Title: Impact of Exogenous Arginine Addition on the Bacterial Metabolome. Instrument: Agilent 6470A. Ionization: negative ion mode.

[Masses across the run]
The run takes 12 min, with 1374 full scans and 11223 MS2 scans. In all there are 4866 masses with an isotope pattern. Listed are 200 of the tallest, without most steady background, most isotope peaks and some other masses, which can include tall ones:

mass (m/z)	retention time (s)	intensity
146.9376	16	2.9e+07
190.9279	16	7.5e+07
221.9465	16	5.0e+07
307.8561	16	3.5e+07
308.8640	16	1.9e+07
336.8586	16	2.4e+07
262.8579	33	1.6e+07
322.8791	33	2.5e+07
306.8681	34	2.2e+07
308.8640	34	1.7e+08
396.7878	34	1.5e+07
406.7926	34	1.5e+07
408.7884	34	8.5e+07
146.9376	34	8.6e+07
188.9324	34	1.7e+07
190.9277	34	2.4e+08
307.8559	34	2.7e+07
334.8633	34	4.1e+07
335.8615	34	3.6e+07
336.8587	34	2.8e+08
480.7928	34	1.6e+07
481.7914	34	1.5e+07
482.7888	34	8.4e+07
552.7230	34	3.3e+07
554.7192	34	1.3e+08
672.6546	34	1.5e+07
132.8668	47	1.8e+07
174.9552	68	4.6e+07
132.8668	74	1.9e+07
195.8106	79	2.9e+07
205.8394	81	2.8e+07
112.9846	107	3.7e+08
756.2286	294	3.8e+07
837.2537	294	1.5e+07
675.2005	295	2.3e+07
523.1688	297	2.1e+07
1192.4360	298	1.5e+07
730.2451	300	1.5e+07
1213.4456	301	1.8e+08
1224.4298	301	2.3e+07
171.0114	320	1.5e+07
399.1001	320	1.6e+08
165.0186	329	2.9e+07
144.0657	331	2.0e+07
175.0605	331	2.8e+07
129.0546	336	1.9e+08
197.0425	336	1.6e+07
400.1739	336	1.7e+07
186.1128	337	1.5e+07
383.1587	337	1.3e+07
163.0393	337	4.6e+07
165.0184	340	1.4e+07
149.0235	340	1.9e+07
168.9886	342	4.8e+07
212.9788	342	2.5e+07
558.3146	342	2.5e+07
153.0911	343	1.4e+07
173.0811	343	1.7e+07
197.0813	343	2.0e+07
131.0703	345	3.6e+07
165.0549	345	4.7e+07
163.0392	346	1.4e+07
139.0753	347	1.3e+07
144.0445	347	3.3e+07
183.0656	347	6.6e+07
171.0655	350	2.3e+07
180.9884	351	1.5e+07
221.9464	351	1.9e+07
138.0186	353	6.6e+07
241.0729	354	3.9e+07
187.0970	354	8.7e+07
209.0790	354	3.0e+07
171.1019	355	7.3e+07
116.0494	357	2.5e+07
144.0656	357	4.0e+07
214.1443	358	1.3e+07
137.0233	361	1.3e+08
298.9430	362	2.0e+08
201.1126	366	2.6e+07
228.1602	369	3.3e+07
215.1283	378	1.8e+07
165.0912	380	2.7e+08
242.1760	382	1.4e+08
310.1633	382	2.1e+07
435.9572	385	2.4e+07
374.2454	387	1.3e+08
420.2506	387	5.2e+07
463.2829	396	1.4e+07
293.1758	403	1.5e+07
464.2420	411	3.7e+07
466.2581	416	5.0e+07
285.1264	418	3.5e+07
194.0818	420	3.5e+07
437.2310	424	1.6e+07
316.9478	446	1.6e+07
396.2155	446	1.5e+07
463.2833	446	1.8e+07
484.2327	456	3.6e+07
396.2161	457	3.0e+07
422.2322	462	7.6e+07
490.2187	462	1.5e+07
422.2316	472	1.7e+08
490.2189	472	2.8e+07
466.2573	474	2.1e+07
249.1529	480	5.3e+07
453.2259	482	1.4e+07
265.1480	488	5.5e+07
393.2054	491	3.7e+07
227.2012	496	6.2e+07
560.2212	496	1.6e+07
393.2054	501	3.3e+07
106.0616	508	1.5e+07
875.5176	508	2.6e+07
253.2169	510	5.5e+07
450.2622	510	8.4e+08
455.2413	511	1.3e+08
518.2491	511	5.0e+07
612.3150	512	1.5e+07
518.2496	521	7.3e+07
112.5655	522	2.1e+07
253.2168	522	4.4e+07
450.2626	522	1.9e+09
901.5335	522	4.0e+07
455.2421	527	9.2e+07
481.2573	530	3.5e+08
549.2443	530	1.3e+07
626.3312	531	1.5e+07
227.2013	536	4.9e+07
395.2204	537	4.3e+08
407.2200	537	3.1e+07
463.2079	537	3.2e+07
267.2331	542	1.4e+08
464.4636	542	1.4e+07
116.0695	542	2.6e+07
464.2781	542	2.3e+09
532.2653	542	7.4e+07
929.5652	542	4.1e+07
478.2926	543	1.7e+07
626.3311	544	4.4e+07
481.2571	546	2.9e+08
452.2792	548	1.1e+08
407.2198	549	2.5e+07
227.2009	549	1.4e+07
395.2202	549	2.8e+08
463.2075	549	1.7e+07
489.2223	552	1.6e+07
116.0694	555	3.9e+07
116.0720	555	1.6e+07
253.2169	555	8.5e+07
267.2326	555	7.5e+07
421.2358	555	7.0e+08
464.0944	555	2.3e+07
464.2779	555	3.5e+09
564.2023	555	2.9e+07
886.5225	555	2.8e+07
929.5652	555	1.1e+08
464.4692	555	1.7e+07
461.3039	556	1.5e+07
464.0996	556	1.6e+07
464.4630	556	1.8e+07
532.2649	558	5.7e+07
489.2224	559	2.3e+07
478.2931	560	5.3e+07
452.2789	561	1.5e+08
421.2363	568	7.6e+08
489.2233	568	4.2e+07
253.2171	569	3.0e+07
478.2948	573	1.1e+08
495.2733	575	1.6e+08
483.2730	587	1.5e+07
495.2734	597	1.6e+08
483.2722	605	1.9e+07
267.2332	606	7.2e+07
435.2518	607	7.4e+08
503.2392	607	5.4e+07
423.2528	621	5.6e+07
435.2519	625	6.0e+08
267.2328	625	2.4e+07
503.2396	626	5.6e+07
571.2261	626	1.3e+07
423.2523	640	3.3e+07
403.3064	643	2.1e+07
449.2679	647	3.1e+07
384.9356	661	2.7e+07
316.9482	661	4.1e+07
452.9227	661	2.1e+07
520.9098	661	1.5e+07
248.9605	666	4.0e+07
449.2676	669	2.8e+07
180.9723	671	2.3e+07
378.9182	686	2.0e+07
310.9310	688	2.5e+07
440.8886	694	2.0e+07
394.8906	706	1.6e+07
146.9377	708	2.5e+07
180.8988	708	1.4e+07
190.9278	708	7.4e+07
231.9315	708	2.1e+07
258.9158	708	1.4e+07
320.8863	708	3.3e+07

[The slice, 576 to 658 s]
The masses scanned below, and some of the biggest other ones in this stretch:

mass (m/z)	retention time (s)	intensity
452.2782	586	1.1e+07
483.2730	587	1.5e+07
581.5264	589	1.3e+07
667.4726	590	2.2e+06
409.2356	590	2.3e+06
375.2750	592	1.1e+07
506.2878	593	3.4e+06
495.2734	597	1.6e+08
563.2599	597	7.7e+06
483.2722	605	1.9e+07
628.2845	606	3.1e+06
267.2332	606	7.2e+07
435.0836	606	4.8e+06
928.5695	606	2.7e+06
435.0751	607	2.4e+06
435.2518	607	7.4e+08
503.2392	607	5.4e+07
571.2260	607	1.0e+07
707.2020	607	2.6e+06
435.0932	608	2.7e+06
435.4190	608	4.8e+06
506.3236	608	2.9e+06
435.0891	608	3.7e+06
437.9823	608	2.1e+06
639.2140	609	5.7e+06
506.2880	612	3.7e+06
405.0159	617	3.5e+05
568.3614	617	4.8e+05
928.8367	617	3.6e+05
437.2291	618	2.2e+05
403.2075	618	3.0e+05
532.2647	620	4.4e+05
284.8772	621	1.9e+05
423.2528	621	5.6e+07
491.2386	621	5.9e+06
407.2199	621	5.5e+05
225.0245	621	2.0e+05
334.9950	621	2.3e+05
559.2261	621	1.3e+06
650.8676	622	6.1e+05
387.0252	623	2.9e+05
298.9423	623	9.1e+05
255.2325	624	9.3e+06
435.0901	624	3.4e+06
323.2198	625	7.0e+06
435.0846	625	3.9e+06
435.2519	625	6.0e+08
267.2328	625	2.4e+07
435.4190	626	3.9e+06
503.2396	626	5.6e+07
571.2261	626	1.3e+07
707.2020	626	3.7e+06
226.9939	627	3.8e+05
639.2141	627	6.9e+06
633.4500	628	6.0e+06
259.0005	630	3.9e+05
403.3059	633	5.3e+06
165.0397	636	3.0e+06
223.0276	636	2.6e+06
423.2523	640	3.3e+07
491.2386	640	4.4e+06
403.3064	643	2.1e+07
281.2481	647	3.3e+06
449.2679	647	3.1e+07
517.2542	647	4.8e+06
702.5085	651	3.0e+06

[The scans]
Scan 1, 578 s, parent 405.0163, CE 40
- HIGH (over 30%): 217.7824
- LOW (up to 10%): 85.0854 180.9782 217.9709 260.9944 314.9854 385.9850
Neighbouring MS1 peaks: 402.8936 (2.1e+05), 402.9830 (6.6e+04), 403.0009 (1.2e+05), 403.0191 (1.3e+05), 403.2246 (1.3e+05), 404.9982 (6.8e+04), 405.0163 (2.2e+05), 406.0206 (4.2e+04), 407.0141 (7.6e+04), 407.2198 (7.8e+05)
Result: Reads as inorganic or metal-containing ion.

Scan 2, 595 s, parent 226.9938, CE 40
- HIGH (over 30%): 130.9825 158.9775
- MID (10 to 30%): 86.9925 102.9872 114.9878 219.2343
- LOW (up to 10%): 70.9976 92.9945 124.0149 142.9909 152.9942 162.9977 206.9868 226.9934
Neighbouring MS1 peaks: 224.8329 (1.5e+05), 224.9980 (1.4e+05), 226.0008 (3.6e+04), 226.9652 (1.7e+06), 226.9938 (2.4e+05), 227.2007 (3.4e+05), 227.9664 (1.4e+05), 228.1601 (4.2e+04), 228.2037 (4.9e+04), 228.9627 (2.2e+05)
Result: Tentative composition C5H2F7O2-. This spectrum alone may not be enough to confirm it. Some main peaks are unassigned, so the spectrum may be mixed. The spectrum may be mixed.

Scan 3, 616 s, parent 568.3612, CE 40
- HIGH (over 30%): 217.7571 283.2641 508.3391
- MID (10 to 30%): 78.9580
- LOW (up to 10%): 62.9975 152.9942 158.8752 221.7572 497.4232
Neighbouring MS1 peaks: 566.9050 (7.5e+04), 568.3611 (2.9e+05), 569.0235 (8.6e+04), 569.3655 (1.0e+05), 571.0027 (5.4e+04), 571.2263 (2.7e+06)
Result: Fragments are those of a lysophosphatidylcholine. Mass fits LPC 18:0, C26H54NO7P, as [M+HCOO]-.
Peak formulas, by exact mass: 78.9580 O3P- | 152.9942 C3H6O5P- | 283.2641 C18H35O2- | 508.3391 C25H51NO7P- (loss of C2H4O2)

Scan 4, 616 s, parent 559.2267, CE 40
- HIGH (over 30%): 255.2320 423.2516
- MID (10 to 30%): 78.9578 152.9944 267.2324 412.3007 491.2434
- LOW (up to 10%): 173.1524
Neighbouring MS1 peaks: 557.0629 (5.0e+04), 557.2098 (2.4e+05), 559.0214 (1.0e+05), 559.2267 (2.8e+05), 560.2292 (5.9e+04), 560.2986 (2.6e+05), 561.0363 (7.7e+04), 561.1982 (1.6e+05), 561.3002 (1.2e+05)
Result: Ranked ion formulas (unconfirmed): C26H40O11P-, score 0.36.

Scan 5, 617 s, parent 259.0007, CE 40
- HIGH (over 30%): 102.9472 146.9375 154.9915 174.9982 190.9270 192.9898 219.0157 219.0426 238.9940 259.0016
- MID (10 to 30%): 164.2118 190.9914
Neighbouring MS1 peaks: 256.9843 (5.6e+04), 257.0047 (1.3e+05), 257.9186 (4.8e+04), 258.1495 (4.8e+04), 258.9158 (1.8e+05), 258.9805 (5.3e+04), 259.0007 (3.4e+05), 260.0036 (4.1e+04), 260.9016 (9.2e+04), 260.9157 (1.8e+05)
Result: Probably not a sample metabolite as such: copper adduct ion, CuC6H11N3O3Na-.

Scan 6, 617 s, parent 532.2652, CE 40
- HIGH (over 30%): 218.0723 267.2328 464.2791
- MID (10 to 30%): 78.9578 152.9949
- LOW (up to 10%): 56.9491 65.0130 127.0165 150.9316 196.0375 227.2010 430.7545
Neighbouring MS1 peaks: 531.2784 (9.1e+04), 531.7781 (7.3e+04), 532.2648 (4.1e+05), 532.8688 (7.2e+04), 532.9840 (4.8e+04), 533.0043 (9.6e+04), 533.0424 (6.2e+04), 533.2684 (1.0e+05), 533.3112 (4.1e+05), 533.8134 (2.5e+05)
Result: Tentatively the lipid LPE 17:1 (C22H44NO7P, [M-H+HCOONa]-). Another ion of the same compound would help confirm this.
Peak formulas, by exact mass: 78.9578 O3P- | 227.2010 C14H27O2- | 267.2328 C17H31O2-

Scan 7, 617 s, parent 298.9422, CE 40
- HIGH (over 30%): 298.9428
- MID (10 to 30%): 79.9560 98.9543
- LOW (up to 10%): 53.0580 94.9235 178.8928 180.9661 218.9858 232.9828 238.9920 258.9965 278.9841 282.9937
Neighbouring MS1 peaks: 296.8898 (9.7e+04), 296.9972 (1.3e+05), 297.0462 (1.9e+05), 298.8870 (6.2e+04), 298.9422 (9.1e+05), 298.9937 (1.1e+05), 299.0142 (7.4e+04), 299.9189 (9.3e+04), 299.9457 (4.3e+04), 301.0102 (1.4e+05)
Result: Reads as inorganic or metal-containing ion. A better scan would help confirm this.

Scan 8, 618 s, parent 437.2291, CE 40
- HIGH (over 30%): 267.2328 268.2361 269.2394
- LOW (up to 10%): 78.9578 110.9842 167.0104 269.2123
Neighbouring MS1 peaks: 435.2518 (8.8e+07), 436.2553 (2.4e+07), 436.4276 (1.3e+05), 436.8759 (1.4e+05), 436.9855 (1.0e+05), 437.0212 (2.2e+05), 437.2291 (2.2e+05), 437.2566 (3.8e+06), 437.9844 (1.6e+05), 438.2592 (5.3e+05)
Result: Tentative composition C20H38O8P-. Another ion of the same compound would help confirm this. The spectrum may be mixed.
Peak formulas, by exact mass: 78.9578 O3P- | 110.9842 CH4O4P- | 167.0104 C4H8O5P- | 267.2328 C17H31O2- | 269.2123 C16H29O3-

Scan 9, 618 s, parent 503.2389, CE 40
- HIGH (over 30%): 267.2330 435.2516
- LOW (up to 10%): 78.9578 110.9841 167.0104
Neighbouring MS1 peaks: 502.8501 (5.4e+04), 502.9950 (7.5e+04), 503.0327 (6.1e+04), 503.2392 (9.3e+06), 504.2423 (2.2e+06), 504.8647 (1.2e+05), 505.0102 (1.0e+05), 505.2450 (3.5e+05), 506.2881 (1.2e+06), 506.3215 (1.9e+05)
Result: Likely the lipid LPA 18:1 (C21H41O7P, [M-H+HCOONa]-). Another ion of the same compound would help confirm this.
Peak formulas, by exact mass: 78.9578 O3P- | 267.2330 C17H31O2-

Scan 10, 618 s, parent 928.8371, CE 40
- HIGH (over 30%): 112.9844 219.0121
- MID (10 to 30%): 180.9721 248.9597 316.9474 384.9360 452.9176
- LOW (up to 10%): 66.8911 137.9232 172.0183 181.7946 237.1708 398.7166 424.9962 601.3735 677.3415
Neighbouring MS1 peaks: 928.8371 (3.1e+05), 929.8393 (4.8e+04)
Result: Probably not a sample metabolite as such: salt cluster ion, C14H10O24F6Na11-.

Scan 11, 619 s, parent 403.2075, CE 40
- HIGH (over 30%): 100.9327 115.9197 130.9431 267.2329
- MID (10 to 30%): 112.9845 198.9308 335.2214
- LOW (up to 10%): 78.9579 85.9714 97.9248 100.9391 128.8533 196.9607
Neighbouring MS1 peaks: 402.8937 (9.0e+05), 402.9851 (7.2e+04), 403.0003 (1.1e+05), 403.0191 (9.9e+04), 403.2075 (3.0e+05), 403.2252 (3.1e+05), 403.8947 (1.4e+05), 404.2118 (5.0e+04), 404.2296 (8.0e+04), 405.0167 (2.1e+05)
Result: Tentative composition C18H36NaO6S-. Another ion of the same compound would help confirm this. The spectrum may be mixed.

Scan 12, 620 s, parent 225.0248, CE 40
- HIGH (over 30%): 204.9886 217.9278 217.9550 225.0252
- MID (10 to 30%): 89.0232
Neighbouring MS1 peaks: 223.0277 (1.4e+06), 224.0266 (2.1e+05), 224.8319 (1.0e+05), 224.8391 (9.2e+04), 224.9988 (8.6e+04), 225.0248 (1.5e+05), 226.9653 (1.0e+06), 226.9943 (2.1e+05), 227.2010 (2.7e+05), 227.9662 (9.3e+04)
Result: Reads as inorganic or metal-containing ion. The spectrum may be mixed.

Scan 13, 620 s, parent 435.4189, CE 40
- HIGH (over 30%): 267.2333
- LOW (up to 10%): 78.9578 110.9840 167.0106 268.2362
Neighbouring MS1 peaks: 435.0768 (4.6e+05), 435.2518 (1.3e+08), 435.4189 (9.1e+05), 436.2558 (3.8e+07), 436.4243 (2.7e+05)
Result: Ranked ion formulas (unconfirmed): C29H55O2-, score 0.65. If right, neutral C29H56O2, [M-H]-. The spectrum may be mixed.

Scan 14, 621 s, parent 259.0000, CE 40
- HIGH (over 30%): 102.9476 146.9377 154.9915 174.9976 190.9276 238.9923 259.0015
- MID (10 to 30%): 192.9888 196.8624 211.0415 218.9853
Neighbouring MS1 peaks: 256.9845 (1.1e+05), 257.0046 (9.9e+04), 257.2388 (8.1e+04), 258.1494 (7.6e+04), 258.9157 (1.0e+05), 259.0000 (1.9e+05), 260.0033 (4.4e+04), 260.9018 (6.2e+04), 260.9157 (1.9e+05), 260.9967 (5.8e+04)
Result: Probably not a sample metabolite as such: copper adduct ion, CuC6H11N3O3Na-.

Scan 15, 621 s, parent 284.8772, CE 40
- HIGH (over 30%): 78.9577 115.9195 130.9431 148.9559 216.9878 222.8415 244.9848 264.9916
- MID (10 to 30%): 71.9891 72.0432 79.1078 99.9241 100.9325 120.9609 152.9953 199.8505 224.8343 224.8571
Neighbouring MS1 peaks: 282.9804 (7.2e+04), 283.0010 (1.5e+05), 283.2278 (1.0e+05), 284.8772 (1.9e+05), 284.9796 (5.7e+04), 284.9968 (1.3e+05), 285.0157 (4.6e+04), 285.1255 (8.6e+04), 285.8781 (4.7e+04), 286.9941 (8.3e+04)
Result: Reads as inorganic or metal-containing ion. The spectrum may be mixed.

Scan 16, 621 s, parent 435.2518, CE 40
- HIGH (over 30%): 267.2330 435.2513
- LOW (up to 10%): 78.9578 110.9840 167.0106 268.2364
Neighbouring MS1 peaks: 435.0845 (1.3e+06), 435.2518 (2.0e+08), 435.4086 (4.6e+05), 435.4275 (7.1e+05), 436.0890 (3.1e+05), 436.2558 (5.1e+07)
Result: Comes out with scan 9, and the two masses fit one molecule, C21H41O7P, as [M-H+HCOONa]- there and [M-H]- here. Lipid LPA 18:1 (C21H41O7P, [M-H]-); chains and positions are not fixed.
Peak formulas, by exact mass: 78.9578 O3P- | 110.9840 CH4O4P- | 167.0106 C4H8O5P- | 267.2330 C17H31O2- | 435.2513 precursor

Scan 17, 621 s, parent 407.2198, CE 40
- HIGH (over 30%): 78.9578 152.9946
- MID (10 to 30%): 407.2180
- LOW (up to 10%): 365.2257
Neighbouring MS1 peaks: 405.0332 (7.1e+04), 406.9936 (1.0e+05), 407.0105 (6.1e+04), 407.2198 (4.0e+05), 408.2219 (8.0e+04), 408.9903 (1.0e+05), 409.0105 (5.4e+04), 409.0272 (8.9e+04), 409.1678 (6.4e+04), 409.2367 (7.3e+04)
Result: Likely the lipid LPA 16:1 (C19H37O7P, [M-H]-).
Peak formulas, by exact mass: 78.9578 O3P- | 152.9946 C3H6O5P- | 407.2180 precursor

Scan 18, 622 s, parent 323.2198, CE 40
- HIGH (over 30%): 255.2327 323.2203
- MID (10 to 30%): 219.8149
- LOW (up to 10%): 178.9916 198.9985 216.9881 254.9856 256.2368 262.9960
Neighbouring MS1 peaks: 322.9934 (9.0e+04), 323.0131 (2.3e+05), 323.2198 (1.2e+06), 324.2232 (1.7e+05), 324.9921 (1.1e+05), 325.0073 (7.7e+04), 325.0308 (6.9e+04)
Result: Composition C17H32NaO4-; not identified further. Class: Fatty Acyls. Another ion of the same compound would help confirm this.
Peak formulas, by exact mass: 255.2327 C16H31O2- (loss of CHNaO2) | 323.2203 precursor

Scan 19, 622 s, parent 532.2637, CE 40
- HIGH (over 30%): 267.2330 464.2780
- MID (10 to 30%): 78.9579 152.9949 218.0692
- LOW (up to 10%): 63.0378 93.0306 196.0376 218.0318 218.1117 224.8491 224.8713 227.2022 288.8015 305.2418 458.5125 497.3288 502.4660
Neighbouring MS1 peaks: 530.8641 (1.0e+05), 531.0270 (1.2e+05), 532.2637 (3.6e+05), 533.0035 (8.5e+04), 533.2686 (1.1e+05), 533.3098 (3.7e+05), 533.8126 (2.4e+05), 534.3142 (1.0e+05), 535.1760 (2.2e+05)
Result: Tentatively the lipid LPE 17:1 (C22H44NO7P, [M-H+HCOONa]-). Another ion of the same compound would help confirm this.
Peak formulas, by exact mass: 78.9579 O3P- | 93.0306 C4H6NaO- | 227.2022 C14H27O2- | 267.2330 C17H31O2-

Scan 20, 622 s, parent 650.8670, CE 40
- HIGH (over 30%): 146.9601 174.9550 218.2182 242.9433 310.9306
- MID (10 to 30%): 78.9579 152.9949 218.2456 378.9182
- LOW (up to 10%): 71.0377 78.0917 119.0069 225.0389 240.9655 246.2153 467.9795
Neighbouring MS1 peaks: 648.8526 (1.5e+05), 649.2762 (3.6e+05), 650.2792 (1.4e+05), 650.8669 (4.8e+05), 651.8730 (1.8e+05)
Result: Reads as inorganic or metal-containing ion.

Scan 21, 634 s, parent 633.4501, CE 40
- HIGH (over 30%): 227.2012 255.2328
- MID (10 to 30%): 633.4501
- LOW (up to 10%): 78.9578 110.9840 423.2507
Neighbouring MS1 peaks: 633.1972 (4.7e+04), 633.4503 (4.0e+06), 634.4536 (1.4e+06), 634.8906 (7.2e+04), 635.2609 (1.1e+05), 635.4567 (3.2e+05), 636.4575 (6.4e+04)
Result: Composition C34H66O8P-; not identified further. Class: Glycerophospholipids.
Peak formulas, by exact mass: 78.9578 O3P- | 110.9840 CH4O4P- | 227.2012 C14H27O2- | 255.2328 C16H31O2- | 423.2507 C20H40O7P- | 633.4501 precursor

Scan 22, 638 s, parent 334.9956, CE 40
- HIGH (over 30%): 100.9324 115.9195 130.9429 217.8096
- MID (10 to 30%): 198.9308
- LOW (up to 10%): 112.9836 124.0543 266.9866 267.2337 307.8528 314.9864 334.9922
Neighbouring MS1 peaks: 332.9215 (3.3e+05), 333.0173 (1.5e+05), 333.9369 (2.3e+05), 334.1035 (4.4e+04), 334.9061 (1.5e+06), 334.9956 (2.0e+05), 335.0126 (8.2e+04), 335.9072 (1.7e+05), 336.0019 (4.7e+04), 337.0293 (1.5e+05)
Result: Reads as inorganic or metal-containing ion. The spectrum may be mixed.

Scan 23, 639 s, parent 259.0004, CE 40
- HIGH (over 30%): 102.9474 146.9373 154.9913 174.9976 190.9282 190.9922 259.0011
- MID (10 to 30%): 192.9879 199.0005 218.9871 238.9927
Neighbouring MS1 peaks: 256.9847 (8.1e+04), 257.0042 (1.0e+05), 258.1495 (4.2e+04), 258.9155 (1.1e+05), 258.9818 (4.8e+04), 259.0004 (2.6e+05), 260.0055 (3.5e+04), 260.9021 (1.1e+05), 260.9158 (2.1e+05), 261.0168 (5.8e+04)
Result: Probably not a sample metabolite as such: copper adduct ion, CuC6H11N3O3Na-.

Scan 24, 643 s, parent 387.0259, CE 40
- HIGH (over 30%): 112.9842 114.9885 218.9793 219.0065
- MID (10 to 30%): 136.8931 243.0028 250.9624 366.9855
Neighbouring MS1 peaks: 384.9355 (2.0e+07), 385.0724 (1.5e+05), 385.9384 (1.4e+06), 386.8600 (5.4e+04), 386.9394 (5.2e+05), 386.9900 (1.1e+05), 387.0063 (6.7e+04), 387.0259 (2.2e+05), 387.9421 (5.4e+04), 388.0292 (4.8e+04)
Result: Ranked ion formulas (unconfirmed): C15H10F3N2O5S-, score 0.09. The spectrum may be mixed.

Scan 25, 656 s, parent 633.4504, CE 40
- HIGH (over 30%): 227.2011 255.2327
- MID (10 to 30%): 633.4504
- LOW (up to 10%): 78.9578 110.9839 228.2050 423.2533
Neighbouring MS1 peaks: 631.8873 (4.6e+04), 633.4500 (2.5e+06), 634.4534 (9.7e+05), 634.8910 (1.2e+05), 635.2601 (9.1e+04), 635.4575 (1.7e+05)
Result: Ion C34H66O8P-, likely [M-H]- of C34H67O8P; structure open. Class: Glycerophospholipids.
Peak formulas, by exact mass: 78.9578 O3P- | 110.9839 CH4O4P- | 227.2011 C14H27O2- | 255.2327 C16H31O2- | 633.4504 precursor
Candidates for C34H67O8P [M-H]-, with the chance of each: CCCCCCCCCCCCCCCC(=O)OCC(COP(=O)(O)OC)OC(=O)CCCCCCCCCCCCC: 28% | CCCCCCCCCCCCCCCC(=O)OC(COC(=O)CCCCCCCCCCCCC)COP(=O)(O)OC: 22% | none of these: 50%

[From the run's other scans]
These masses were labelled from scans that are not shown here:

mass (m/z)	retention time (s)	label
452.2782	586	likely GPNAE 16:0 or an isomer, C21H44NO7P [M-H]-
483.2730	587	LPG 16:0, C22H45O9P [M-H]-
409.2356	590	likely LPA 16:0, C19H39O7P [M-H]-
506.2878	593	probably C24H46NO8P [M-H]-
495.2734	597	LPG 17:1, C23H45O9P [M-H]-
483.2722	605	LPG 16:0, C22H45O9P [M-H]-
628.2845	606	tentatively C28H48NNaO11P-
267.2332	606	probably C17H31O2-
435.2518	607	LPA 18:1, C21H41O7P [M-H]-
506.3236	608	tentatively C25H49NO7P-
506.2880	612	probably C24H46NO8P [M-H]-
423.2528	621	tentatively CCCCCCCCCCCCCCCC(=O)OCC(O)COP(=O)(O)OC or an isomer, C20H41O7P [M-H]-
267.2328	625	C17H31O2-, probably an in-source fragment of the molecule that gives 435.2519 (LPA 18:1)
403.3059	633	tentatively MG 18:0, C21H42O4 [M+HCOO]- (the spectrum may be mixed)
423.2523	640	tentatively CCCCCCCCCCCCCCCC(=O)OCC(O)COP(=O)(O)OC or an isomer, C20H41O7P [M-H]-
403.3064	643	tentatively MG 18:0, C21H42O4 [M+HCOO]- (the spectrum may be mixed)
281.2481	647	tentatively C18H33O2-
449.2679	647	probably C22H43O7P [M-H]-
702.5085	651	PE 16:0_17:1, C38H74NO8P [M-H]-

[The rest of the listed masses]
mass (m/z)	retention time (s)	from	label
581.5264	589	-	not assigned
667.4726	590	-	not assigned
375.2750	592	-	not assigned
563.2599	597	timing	probably [M-H+HCOONa]- of the molecule that gives 495.2734 (LPG 17:1)
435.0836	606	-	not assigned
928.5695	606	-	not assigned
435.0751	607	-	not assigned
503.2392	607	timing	probably [M-H+HCOONa]- of the molecule that gives 435.2518 (LPA 18:1)
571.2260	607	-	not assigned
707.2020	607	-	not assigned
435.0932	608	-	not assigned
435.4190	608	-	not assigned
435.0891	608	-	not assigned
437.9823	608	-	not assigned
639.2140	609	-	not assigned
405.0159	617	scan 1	probably an inorganic or metal-containing ion
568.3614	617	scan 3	LPC 18:0, C26H54NO7P [M+HCOO]-
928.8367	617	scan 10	probably a salt cluster ion
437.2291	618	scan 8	tentatively C20H38O8P- (the spectrum may be mixed)
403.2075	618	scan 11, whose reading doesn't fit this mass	not assigned
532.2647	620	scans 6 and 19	tentatively LPE 17:1, C22H44NO7P [M-H+HCOONa]-, often an added standard
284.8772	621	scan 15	probably an inorganic or metal-containing ion
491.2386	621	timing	probably [M-H+HCOONa]- of the molecule that gives 423.2528 (tentatively CCCCCCCCCCCCCCCC(=O)OCC(O)COP(=O)(O)OC or an isomer)
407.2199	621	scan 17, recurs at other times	likely LPA 16:1, C19H37O7P [M-H]- (perhaps background, or a peak's tail)
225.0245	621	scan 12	probably an inorganic or metal-containing ion
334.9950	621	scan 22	probably an inorganic or metal-containing ion
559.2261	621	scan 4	not assigned
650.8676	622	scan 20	probably an inorganic or metal-containing ion
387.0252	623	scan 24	not assigned
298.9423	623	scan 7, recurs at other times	probably an inorganic or metal-containing ion (perhaps background, or a peak's tail)
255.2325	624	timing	probably an in-source fragment of the molecule that gives 633.4500 (C34H67O8P)
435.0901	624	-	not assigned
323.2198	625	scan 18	probably C17H32NaO4-
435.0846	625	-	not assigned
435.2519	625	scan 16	LPA 18:1, C21H41O7P [M-H]-
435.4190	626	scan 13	not assigned
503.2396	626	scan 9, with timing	probably [M-H+HCOONa]- of the molecule that gives 435.2519 (LPA 18:1)
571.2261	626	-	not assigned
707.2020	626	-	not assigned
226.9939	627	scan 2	tentatively C5H2F7O2- (the spectrum may be mixed)
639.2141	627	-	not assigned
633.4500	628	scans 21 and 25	probably C34H67O8P [M-H]-
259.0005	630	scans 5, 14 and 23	probably a copper adduct ion
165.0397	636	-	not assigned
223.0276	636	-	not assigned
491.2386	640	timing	probably [M-H+HCOONa]- of the molecule that gives 423.2523 (tentatively CCCCCCCCCCCCCCCC(=O)OCC(O)COP(=O)(O)OC or an isomer)
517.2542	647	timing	probably [M-H+HCOONa]- of the molecule that gives 449.2679 (C22H43O7P)

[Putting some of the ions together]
- At 597 s, 2 masses probably come from one molecule, LPG 17:1 (C23H45O9P): 495.2734 [M-H]- and 563.2599 [M-H+HCOONa]-.
- At 607 s, 2 masses probably come from one molecule, LPA 18:1 (C21H41O7P): 435.2518 [M-H]- and 503.2392 [M-H+HCOONa]-.
- At 621 s, 2 masses probably come from one molecule, tentatively CCCCCCCCCCCCCCCC(=O)OCC(O)COP(=O)(O)OC or an isomer (C20H41O7P): 423.2528 [M-H]- and 491.2386 [M-H+HCOONa]-.
- At 625 s, 3 masses probably come from one molecule, LPA 18:1 (C21H41O7P): 435.2519 [M-H]-, 503.2396 [M-H+HCOONa]- and 267.2328 fragment.
- At 628 s, 2 masses probably come from one molecule, C34H67O8P: 633.4500 [M-H]- and 255.2325 fragment.
- At 640 s, 2 masses probably come from one molecule, tentatively CCCCCCCCCCCCCCCC(=O)OCC(O)COP(=O)(O)OC or an isomer (C20H41O7P): 423.2523 [M-H]- and 491.2386 [M-H+HCOONa]-.
- At 647 s, 2 masses probably come from one molecule, C22H43O7P: 449.2679 [M-H]- and 517.2542 [M-H+HCOONa]-.